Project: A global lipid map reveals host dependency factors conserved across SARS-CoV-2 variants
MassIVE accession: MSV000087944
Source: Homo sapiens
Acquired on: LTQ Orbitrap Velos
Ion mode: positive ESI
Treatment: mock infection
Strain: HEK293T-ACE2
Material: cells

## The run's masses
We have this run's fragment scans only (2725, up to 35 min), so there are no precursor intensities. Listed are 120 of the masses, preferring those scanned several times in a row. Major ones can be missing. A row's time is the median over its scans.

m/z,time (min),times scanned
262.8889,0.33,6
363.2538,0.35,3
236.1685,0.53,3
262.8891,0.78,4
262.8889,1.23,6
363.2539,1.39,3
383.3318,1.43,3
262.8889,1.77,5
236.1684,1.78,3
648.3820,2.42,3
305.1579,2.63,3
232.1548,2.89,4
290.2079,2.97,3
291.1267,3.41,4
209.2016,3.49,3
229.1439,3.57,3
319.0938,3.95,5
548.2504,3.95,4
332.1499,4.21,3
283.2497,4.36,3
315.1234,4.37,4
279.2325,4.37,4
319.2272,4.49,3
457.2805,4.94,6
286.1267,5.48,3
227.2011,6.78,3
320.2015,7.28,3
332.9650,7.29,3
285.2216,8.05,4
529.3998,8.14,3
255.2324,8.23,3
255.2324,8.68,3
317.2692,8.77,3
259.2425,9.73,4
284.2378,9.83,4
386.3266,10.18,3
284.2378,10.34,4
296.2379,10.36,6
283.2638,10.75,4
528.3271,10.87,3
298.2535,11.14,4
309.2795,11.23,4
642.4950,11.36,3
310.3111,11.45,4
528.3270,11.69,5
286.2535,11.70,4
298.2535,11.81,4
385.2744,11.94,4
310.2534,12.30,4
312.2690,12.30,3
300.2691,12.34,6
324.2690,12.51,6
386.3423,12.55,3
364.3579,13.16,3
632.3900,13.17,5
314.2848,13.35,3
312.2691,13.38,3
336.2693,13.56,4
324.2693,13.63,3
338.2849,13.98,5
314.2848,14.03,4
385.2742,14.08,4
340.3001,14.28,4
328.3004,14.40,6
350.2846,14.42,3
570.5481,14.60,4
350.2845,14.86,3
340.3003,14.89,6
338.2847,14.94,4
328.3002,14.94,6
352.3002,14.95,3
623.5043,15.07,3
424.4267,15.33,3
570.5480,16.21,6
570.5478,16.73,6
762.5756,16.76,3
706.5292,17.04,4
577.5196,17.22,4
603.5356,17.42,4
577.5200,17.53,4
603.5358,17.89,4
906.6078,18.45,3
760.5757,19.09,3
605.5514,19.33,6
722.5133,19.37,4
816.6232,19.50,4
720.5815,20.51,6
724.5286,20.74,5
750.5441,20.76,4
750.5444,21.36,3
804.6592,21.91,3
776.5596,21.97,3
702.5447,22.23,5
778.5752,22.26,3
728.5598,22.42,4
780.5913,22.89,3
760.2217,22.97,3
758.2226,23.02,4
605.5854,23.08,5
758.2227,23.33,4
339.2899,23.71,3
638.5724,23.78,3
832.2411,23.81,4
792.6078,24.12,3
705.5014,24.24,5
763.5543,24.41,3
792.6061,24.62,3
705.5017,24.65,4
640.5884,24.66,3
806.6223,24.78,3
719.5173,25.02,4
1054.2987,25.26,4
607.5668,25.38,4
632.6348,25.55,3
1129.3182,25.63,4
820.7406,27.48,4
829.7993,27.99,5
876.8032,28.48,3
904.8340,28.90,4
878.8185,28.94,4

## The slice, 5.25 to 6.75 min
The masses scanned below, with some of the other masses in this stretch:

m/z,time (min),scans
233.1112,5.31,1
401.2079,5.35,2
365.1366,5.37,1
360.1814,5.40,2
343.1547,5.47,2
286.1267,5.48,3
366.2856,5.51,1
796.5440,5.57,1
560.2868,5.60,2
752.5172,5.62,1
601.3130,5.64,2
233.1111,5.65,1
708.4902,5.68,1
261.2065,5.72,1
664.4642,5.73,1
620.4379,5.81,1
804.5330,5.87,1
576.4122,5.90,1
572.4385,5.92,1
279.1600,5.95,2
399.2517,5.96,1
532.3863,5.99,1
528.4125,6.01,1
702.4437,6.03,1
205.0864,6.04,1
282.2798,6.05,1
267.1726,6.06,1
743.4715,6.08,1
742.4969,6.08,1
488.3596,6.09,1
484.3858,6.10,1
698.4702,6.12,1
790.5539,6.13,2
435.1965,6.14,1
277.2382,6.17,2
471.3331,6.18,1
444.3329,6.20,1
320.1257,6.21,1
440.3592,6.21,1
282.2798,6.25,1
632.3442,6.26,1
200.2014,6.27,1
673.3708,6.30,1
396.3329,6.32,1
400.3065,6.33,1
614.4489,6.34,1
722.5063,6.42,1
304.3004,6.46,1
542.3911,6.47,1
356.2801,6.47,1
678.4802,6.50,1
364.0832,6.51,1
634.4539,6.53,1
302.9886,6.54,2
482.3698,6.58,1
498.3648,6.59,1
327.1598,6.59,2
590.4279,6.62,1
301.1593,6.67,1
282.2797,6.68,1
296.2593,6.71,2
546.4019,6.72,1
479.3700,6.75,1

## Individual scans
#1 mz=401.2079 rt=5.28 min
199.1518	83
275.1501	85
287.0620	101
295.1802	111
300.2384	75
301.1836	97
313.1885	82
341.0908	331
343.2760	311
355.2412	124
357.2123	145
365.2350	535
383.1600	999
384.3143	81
Ion formula probably C22H29N2O5+. This ion alone may not settle the call. Some main peaks are unassigned, so the spectrum may be mixed.

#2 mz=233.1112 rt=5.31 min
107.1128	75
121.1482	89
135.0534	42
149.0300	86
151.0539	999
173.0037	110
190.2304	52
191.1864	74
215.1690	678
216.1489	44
Composition C13H17N2S+; not identified further. This scan alone may not settle the call. Some main peaks are unassigned, so the spectrum may be mixed.

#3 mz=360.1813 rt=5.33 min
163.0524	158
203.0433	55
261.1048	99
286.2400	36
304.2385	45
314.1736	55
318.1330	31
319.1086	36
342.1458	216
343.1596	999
Ion formula probably C20H26NO5+.

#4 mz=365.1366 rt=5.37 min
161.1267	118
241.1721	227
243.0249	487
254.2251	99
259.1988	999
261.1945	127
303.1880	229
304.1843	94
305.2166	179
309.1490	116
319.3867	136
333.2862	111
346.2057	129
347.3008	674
Ion formula probably C20H22NaO5+. This ion alone may not settle the call. Some main peaks are unassigned, so the spectrum may be mixed.

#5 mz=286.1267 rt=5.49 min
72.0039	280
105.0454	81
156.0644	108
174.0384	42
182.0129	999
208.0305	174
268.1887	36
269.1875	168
Composition C17H20NOS+; not identified further. This scan alone may not settle the call. Some main peaks are unassigned, so the spectrum may be mixed.

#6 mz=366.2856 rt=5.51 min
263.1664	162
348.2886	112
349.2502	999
Ion formula probably C18H40NO6+. This scan alone may not settle the call. Some main peaks are unassigned, so the spectrum may be mixed.

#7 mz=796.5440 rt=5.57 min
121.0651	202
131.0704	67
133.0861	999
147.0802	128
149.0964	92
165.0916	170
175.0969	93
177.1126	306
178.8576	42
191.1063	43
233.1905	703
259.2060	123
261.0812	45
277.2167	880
Ion C40H78NO14+, likely [M+NH4]+ of C40H74O14; structure open. (p = 0.90).
Structure candidates for C40H74O14 [M+NH4]+, most likely first: Triton X-100.13, CC(C)(C)CC(C)(C)c1ccc(OCCOCCOCCOCCOCCOCCOCCOCCOCCOCCOCCOCCOCCO)cc1 (0.46); CCCCCCCCc1ccc(OCCOCCOCCOCCOCCOCCOCCOCCOCCOCCOCCOCCOCCO)cc1 (0.13); something else (0.41)
Fragment ions: 277.2167: C18H29O2+; 259.2060: C18H27O+; 233.1905: C16H25O+; 191.1063: C12H15O2+; 177.1126: C8H17O4+; 175.0969: C8H15O4+; 165.0916: C10H13O2+; 149.0964: C10H13O+; 147.0802: C10H11O+; 133.0861: C6H13O3+; 131.0704: C6H11O3+; 121.0651: C8H9O+

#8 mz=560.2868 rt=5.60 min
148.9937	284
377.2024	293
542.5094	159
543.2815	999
Ion formula probably C30H42NO9+. This scan alone may not settle the call.

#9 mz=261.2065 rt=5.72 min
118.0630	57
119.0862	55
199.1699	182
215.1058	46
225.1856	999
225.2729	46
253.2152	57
Ion formula probably C14H29O4+. (p = 0.71).
Fragment ions: 225.1856: C14H25O2+ (loss of 2 H2O); 199.1699: C12H23O2+ (loss of C2H6O2); 119.0862: C9H11+

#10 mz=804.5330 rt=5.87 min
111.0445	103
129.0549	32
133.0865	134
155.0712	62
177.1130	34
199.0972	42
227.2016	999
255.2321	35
By mass alone: 155.0712 C8H11O3+, 133.0865 C6H13O3+, 111.0445 C6H7O2+. No confident formula. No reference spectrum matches.

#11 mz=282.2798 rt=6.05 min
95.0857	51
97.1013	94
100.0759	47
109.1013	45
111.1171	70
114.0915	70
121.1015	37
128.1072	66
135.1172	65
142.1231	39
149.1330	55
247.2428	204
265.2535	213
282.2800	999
C18H35NO, seen as [M+H]+: FA 18:1 amide.
Fragment ions: 282.2800: precursor; 265.2535: C18H33O+ (loss of NH3); 247.2428: C18H31+ (loss of H2O + NH3); 149.1330: C11H17+; 142.1231: C8H16NO+; 135.1172: C10H15+; 128.1072: C7H14NO+; 121.1015: C9H13+; 114.0915: C6H12NO+; 111.1171: C8H15+; 109.1013: C8H13+; 100.0759: C5H10NO+; 97.1013: C7H13+; 95.0857: C7H11+

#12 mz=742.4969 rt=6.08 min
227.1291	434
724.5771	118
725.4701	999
Precursor loses NH3 to 725.4701. No confident formula. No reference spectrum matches.

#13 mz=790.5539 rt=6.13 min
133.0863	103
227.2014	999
Likely CCCCCCCCCCCC(=O)OCCOCCOCCOCCOCCOCCOCCOCCOCCOCCOCCOCCOCCO or a close isomer (C38H76O15, [M+NH4]+). (p = 0.72). Class: Fatty Acyls.
Fragment ions: 227.2014: C14H27O2+; 133.0863: C6H13O3+

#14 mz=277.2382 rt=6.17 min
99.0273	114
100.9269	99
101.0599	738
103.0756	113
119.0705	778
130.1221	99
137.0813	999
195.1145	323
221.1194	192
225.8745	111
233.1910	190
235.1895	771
Ion C15H33O4+, likely [M+H]+ of C15H32O4; structure open. (p = 0.73).
Structure candidates for C15H32O4 [M+H]+, most likely first: 1-decoxy-3-(2-hydroxyethoxy)propan-2-ol, CCCCCCCCCCOCC(O)COCCO (0.06); 2-(decoxymethyl)-2-(hydroxymethyl)propane-1,3-diol, CCCCCCCCCCOCC(CO)(CO)CO (0.04); something else (0.90)
Fragment ions: 137.0813: C5H13O4+; 119.0705: C5H11O3+; 103.0756: C5H11O2+; 101.0599: C5H9O2+

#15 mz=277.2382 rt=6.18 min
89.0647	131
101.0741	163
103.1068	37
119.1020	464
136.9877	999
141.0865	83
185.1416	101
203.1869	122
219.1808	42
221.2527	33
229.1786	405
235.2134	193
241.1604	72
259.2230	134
Ion formula probably C15H33O4+. This scan alone may not settle the call.

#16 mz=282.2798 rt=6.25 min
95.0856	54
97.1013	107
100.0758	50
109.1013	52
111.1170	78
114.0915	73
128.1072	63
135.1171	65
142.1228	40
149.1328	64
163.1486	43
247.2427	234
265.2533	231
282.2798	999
[M+H]+ of FA 18:1 amide, C18H35NO; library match, given at the level the spectrum supports. The chain is known only by its carbons and double bonds.
Fragment ions: 282.2798: precursor; 265.2533: C18H33O+ (loss of NH3); 247.2427: C18H31+ (loss of H2O + NH3); 149.1328: C11H17+; 142.1228: C8H16NO+; 135.1171: C10H15+; 128.1072: C7H14NO+; 114.0915: C6H12NO+; 111.1170: C8H15+; 109.1013: C8H13+; 100.0758: C5H10NO+; 97.1013: C7H13+; 95.0856: C7H11+

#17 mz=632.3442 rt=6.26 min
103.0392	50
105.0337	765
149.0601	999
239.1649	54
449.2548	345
Ion C34H50NO10+, likely [M+NH4]+ of C34H46O10; structure open. (p = 0.95). Class: Benzene and substituted derivatives.
Structure candidates for C34H46O10 [M+NH4]+, most likely first: O=C(CCCCCCCCCCC(=O)OCCOCCOC(=O)c1ccccc1)OCCOCCOC(=O)c1ccccc1 (in silico) (0.21); something else (0.79)
Fragment ions: 449.2548: C25H37O7+; 239.1649: C14H23O3+; 149.0601: C9H9O2+; 105.0337: C7H5O+; 103.0392: C4H7O3+

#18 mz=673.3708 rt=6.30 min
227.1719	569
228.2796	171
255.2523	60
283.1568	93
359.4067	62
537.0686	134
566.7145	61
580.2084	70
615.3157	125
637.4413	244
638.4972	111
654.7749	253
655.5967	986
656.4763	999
Composition C36H53N2O10+; not identified further. This ion alone may not settle the call. Some main peaks are unassigned, so the spectrum may be mixed.

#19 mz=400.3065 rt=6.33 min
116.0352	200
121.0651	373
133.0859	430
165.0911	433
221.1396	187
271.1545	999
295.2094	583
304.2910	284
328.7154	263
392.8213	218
Composition C22H42NO5+; not identified further. (p = 1.00).
Fragment ions: 271.1545: C14H23O5+; 165.0911: C10H13O2+; 121.0651: C8H9O+; 116.0352: C4H6NO3+

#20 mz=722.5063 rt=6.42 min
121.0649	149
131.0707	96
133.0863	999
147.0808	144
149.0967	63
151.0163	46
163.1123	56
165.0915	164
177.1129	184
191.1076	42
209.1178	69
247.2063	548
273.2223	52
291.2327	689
Tentatively CCCCCCCCCc1ccc(OCCOCCOCCOCCOCCOCCOCCOCCOCCOCCOCCO)cc1 or a related isomer (C37H68O12, [M+NH4]+). (p = 0.53).
Structure candidates for C37H68O12 [M+NH4]+, most likely first: CCCCCCCCCc1ccc(OCCOCCOCCOCCOCCOCCOCCOCCOCCOCCOCCO)cc1 (0.39); CCCCCCC(C)(C)c1ccc(OCCOCCOCCOCCOCCOCCOCCOCCOCCOCCOCCO)cc1 (0.05); CCC(C)CCC(CC)c1ccc(OCCOCCOCCOCCOCCOCCOCCOCCOCCOCCOCCO)cc1 (0.05); CCCCCC(C)(CC)c1ccc(OCCOCCOCCOCCOCCOCCOCCOCCOCCOCCOCCO)cc1 (0.04); something else (0.47)
Fragment ions: 291.2327: C19H31O2+; 273.2223: C19H29O+; 247.2063: C17H27O+; 209.1178: C12H17O3+; 191.1076: C12H15O2+; 177.1129: C8H17O4+; 165.0915: C10H13O2+; 163.1123: C11H15O+; 149.0967: C10H13O+; 147.0808: C10H11O+; 133.0863: C6H13O3+; 131.0707: C6H11O3+; 121.0649: C8H9O+

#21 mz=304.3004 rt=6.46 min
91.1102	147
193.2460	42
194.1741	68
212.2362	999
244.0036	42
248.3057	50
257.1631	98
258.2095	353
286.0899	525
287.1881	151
Ion formula probably C21H38N+. Some main peaks are unassigned, so the spectrum may be mixed.

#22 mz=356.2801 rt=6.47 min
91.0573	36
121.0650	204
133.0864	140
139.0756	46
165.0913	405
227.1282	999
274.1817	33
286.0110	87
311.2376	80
Tentatively CC(C)(C)CC(C)(C)c1ccc(OCCOCCOCCO)cc1 (C20H34O4, [M+NH4]+). (p = 0.63).
Structure candidates for C20H34O4 [M+NH4]+, most likely first: CC(C)(C)CC(C)(C)c1ccc(OCCOCCOCCO)cc1 (0.63); CCCCCC(C)(C)c1ccc(OCCOCCOCCO)cc1 (0.06); something else (0.31)
Fragment ions: 227.1282: C12H19O4+; 165.0913: C10H13O2+; 139.0756: C8H11O2+; 121.0650: C8H9O+

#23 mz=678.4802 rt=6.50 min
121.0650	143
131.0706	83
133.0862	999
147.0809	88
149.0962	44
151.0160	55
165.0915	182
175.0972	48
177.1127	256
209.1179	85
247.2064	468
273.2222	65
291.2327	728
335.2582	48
Tentatively CCCCCCCCCc1ccc(OCCOCCOCCOCCOCCOCCOCCOCCOCCOCCO)cc1 or a related isomer (C35H64O11, [M+NH4]+). (p = 0.53). Class: Phenol ethers.
Structure candidates for C35H64O11 [M+NH4]+, most likely first: CCCCCCCCCc1ccc(OCCOCCOCCOCCOCCOCCOCCOCCOCCOCCO)cc1 (0.34); CC(C)CC(C)CC(C)c1ccc(OCCOCCOCCOCCOCCOCCOCCOCCOCCOCCO)cc1 (0.06); CCC(C)CCC(CC)c1ccc(OCCOCCOCCOCCOCCOCCOCCOCCOCCOCCO)cc1 (0.06); CCCCCCC(C)(C)c1ccc(OCCOCCOCCOCCOCCOCCOCCOCCOCCOCCO)cc1 (0.04); CC(C)CCCCCCc1ccc(OCCOCCOCCOCCOCCOCCOCCOCCOCCOCCO)cc1 (0.03); something else (0.47)
Fragment ions: 335.2582: C21H35O3+; 291.2327: C19H31O2+; 273.2222: C19H29O+; 247.2064: C17H27O+; 209.1179: C12H17O3+; 177.1127: C8H17O4+; 175.0972: C8H15O4+; 165.0915: C10H13O2+; 149.0962: C10H13O+; 147.0809: C10H11O+; 133.0862: C6H13O3+; 131.0706: C6H11O3+; 121.0650: C8H9O+

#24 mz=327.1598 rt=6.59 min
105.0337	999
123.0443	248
Ion C20H23O4+, likely [M+H]+ of C20H22O4; structure open. (p = 0.76).
Structure candidates for C20H22O4 [M+H]+, most likely first: 6-benzoyloxyhexyl benzoate, O=C(OCCCCCCOC(=O)c1ccccc1)c1ccccc1 (0.35); something else (0.65)
Fragment ions: 123.0443: C7H7O2+; 105.0337: C7H5O+

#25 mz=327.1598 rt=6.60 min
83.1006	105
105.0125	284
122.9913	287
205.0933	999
Ion formula probably C20H23O4+. This scan alone may not settle the call. Some main peaks are unassigned, so the spectrum may be mixed.

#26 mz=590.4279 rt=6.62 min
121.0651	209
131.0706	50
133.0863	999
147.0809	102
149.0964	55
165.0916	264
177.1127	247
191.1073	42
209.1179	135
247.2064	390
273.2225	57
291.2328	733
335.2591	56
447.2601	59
Tentatively CCCCCCCCCc1ccc(OCCOCCOCCOCCOCCOCCOCCOCCO)cc1 or a related isomer (C31H56O9, [M+NH4]+). (p = 0.52).
Structure candidates for C31H56O9 [M+NH4]+, most likely first: CCCCCCCCCc1ccc(OCCOCCOCCOCCOCCOCCOCCOCCO)cc1 (0.40); CCCCCCC(C)(C)c1ccc(OCCOCCOCCOCCOCCOCCOCCOCCO)cc1 (0.08); CCCCC(CCCC)c1ccc(OCCOCCOCCOCCOCCOCCOCCOCCO)cc1 (0.04); CCC(C)CCC(CC)c1ccc(OCCOCCOCCOCCOCCOCCOCCOCCO)cc1 (0.04); something else (0.44)
Fragment ions: 447.2601: C22H39O9+; 291.2328: C19H31O2+; 273.2225: C19H29O+; 247.2064: C17H27O+; 209.1179: C12H17O3+; 191.1073: C12H15O2+; 165.0916: C10H13O2+; 149.0964: C10H13O+; 147.0809: C10H11O+; 131.0706: C6H11O3+; 121.0651: C8H9O+

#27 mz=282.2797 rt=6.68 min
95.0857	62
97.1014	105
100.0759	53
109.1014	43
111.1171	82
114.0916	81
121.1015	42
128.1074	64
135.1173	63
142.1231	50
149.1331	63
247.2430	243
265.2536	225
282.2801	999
Lipid FA 18:1 amide (C18H35NO, [M+H]+), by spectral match.
Fragment ions: 282.2801: precursor; 265.2536: C18H33O+ (loss of NH3); 247.2430: C18H31+ (loss of H2O + NH3); 149.1331: C11H17+; 142.1231: C8H16NO+; 135.1173: C10H15+; 128.1074: C7H14NO+; 121.1015: C9H13+; 114.0916: C6H12NO+; 111.1171: C8H15+; 109.1014: C8H13+; 100.0759: C5H10NO+; 97.1014: C7H13+; 95.0857: C7H11+

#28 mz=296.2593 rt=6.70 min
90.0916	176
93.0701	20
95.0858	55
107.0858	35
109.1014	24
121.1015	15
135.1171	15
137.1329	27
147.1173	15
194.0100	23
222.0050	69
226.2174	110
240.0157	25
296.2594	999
Ion formula probably C18H34NO2+. (p = 0.74).
Fragment ions: 296.2594: precursor; 226.2174: C14H28NO+ (loss of C4H6O); 147.1173: C11H15+; 137.1329: C10H17+; 135.1171: C10H15+; 121.1015: C9H13+; 109.1014: C8H13+; 107.0858: C8H11+; 95.0858: C7H11+; 93.0701: C7H9+; 90.0916: C4H12NO+

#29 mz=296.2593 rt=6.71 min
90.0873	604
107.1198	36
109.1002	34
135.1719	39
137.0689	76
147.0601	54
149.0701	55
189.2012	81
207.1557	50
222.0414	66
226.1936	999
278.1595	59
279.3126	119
Ion formula probably C18H34NO2+. (p = 0.89)

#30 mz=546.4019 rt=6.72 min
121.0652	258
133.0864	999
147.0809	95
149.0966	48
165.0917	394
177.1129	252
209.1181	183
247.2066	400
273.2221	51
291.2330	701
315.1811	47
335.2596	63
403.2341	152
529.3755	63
Tentatively CCCCCCCCCc1ccc(OCCOCCOCCOCCOCCOCCOCCO)cc1 or a related isomer (C29H52O8, [M+NH4]+). (p = 0.51).
Structure candidates for C29H52O8 [M+NH4]+, most likely first: CCCCCCCCCc1ccc(OCCOCCOCCOCCOCCOCCOCCO)cc1 (0.21); CCCCCCC(C)(C)c1ccc(OCCOCCOCCOCCOCCOCCOCCO)cc1 (0.17); something else (0.62)
Fragment ions: 529.3755: C29H53O8+ (loss of NH3); 403.2341: C20H35O8+; 315.1811: C16H27O6+; 291.2330: C19H31O2+; 273.2221: C19H29O+; 247.2066: C17H27O+; 209.1181: C12H17O3+; 165.0917: C10H13O2+; 149.0966: C10H13O+; 147.0809: C10H11O+; 121.0652: C8H9O+

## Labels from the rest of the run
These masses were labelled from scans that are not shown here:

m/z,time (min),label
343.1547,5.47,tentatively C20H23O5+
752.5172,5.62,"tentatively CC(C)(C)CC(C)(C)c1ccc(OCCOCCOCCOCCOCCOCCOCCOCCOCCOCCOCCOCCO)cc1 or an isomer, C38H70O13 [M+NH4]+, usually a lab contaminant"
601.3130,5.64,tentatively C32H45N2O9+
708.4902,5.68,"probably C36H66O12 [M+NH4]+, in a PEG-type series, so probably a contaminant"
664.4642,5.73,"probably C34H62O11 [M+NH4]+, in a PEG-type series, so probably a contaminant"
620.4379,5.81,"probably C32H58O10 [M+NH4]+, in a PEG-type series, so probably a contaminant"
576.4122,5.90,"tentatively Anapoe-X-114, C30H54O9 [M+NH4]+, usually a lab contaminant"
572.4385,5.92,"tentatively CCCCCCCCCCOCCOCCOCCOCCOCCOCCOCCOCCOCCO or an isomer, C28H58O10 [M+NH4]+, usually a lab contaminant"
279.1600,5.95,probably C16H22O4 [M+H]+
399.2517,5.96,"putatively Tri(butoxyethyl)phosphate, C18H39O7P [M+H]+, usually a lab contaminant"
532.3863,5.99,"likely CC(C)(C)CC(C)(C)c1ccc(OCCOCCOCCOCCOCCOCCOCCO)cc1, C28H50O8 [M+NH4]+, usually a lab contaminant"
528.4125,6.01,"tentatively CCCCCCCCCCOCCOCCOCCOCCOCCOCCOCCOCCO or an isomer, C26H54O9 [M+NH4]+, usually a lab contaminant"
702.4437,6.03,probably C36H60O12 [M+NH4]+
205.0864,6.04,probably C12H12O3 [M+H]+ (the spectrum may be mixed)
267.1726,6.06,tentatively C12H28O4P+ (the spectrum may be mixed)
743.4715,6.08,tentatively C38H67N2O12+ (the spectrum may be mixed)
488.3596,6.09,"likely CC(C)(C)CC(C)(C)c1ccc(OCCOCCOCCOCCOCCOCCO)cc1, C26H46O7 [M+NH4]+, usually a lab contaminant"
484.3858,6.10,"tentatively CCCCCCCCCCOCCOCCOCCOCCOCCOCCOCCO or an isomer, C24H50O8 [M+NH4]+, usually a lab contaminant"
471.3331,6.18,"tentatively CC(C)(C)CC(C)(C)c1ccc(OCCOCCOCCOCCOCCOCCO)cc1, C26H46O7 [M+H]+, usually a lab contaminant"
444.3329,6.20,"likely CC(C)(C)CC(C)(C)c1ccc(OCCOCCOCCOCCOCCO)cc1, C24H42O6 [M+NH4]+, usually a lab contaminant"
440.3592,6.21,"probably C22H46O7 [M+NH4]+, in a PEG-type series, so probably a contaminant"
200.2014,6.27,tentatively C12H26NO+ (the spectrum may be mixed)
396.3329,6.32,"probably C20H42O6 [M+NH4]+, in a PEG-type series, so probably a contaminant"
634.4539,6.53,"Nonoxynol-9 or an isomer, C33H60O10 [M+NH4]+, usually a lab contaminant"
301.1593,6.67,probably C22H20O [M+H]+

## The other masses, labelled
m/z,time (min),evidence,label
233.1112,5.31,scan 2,probably C13H17N2S+ (the spectrum may be mixed)
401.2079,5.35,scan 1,tentatively C22H29N2O5+ (the spectrum may be mixed)
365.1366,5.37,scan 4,tentatively C20H22NaO5+ (the spectrum may be mixed)
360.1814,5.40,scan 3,tentatively C20H26NO5+
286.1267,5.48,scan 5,probably C17H20NOS+ (the spectrum may be mixed)
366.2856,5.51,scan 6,tentatively C18H40NO6+ (the spectrum may be mixed)
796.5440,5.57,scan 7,"probably C40H74O14 [M+NH4]+, in a PEG-type series, so probably a contaminant"
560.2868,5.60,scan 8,tentatively C30H42NO9+
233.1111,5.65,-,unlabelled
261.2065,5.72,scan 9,tentatively C14H29O4+
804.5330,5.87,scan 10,unlabelled
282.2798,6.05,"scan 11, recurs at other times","putatively FA 18:1 amide, C18H35NO [M+H]+, usually a lab contaminant (perhaps background, or a peak's tail)"
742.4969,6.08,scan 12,unlabelled
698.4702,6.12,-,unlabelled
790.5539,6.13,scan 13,"likely CCCCCCCCCCCC(=O)OCCOCCOCCOCCOCCOCCOCCOCCOCCOCCOCCOCCOCCO or an isomer, C38H76O15 [M+NH4]+, usually a lab contaminant"
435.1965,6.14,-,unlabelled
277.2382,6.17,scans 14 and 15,probably C15H32O4 [M+H]+
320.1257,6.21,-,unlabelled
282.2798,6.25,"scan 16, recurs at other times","putatively FA 18:1 amide, C18H35NO [M+H]+, usually a lab contaminant (perhaps background, or a peak's tail)"
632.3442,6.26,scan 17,probably C34H46O10 [M+NH4]+
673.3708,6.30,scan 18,probably C36H53N2O10+ (the spectrum may be mixed)
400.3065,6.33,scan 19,"C22H42NO5+, in a PEG-type series, so probably a contaminant"
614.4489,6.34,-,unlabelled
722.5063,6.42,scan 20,"tentatively CCCCCCCCCc1ccc(OCCOCCOCCOCCOCCOCCOCCOCCOCCOCCOCCO)cc1 or an isomer, C37H68O12 [M+NH4]+, usually a lab contaminant"
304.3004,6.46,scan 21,tentatively C21H38N+ (the spectrum may be mixed)
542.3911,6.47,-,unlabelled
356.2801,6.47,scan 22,"tentatively CC(C)(C)CC(C)(C)c1ccc(OCCOCCOCCO)cc1, C20H34O4 [M+NH4]+, usually a lab contaminant"
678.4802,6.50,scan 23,"tentatively CCCCCCCCCc1ccc(OCCOCCOCCOCCOCCOCCOCCOCCOCCOCCO)cc1 or an isomer, C35H64O11 [M+NH4]+, usually a lab contaminant"
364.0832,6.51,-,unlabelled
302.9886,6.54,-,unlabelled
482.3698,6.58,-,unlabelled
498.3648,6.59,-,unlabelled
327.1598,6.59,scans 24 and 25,probably C20H22O4 [M+H]+
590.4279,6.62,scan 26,"tentatively CCCCCCCCCc1ccc(OCCOCCOCCOCCOCCOCCOCCOCCO)cc1 or an isomer, C31H56O9 [M+NH4]+, usually a lab contaminant"
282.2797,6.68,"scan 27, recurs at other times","putatively FA 18:1 amide, C18H35NO [M+H]+, usually a lab contaminant (perhaps background, or a peak's tail)"
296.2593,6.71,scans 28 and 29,tentatively C18H34NO2+
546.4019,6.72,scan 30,"tentatively CCCCCCCCCc1ccc(OCCOCCOCCOCCOCCOCCOCCO)cc1 or an isomer, C29H52O8 [M+NH4]+, usually a lab contaminant"
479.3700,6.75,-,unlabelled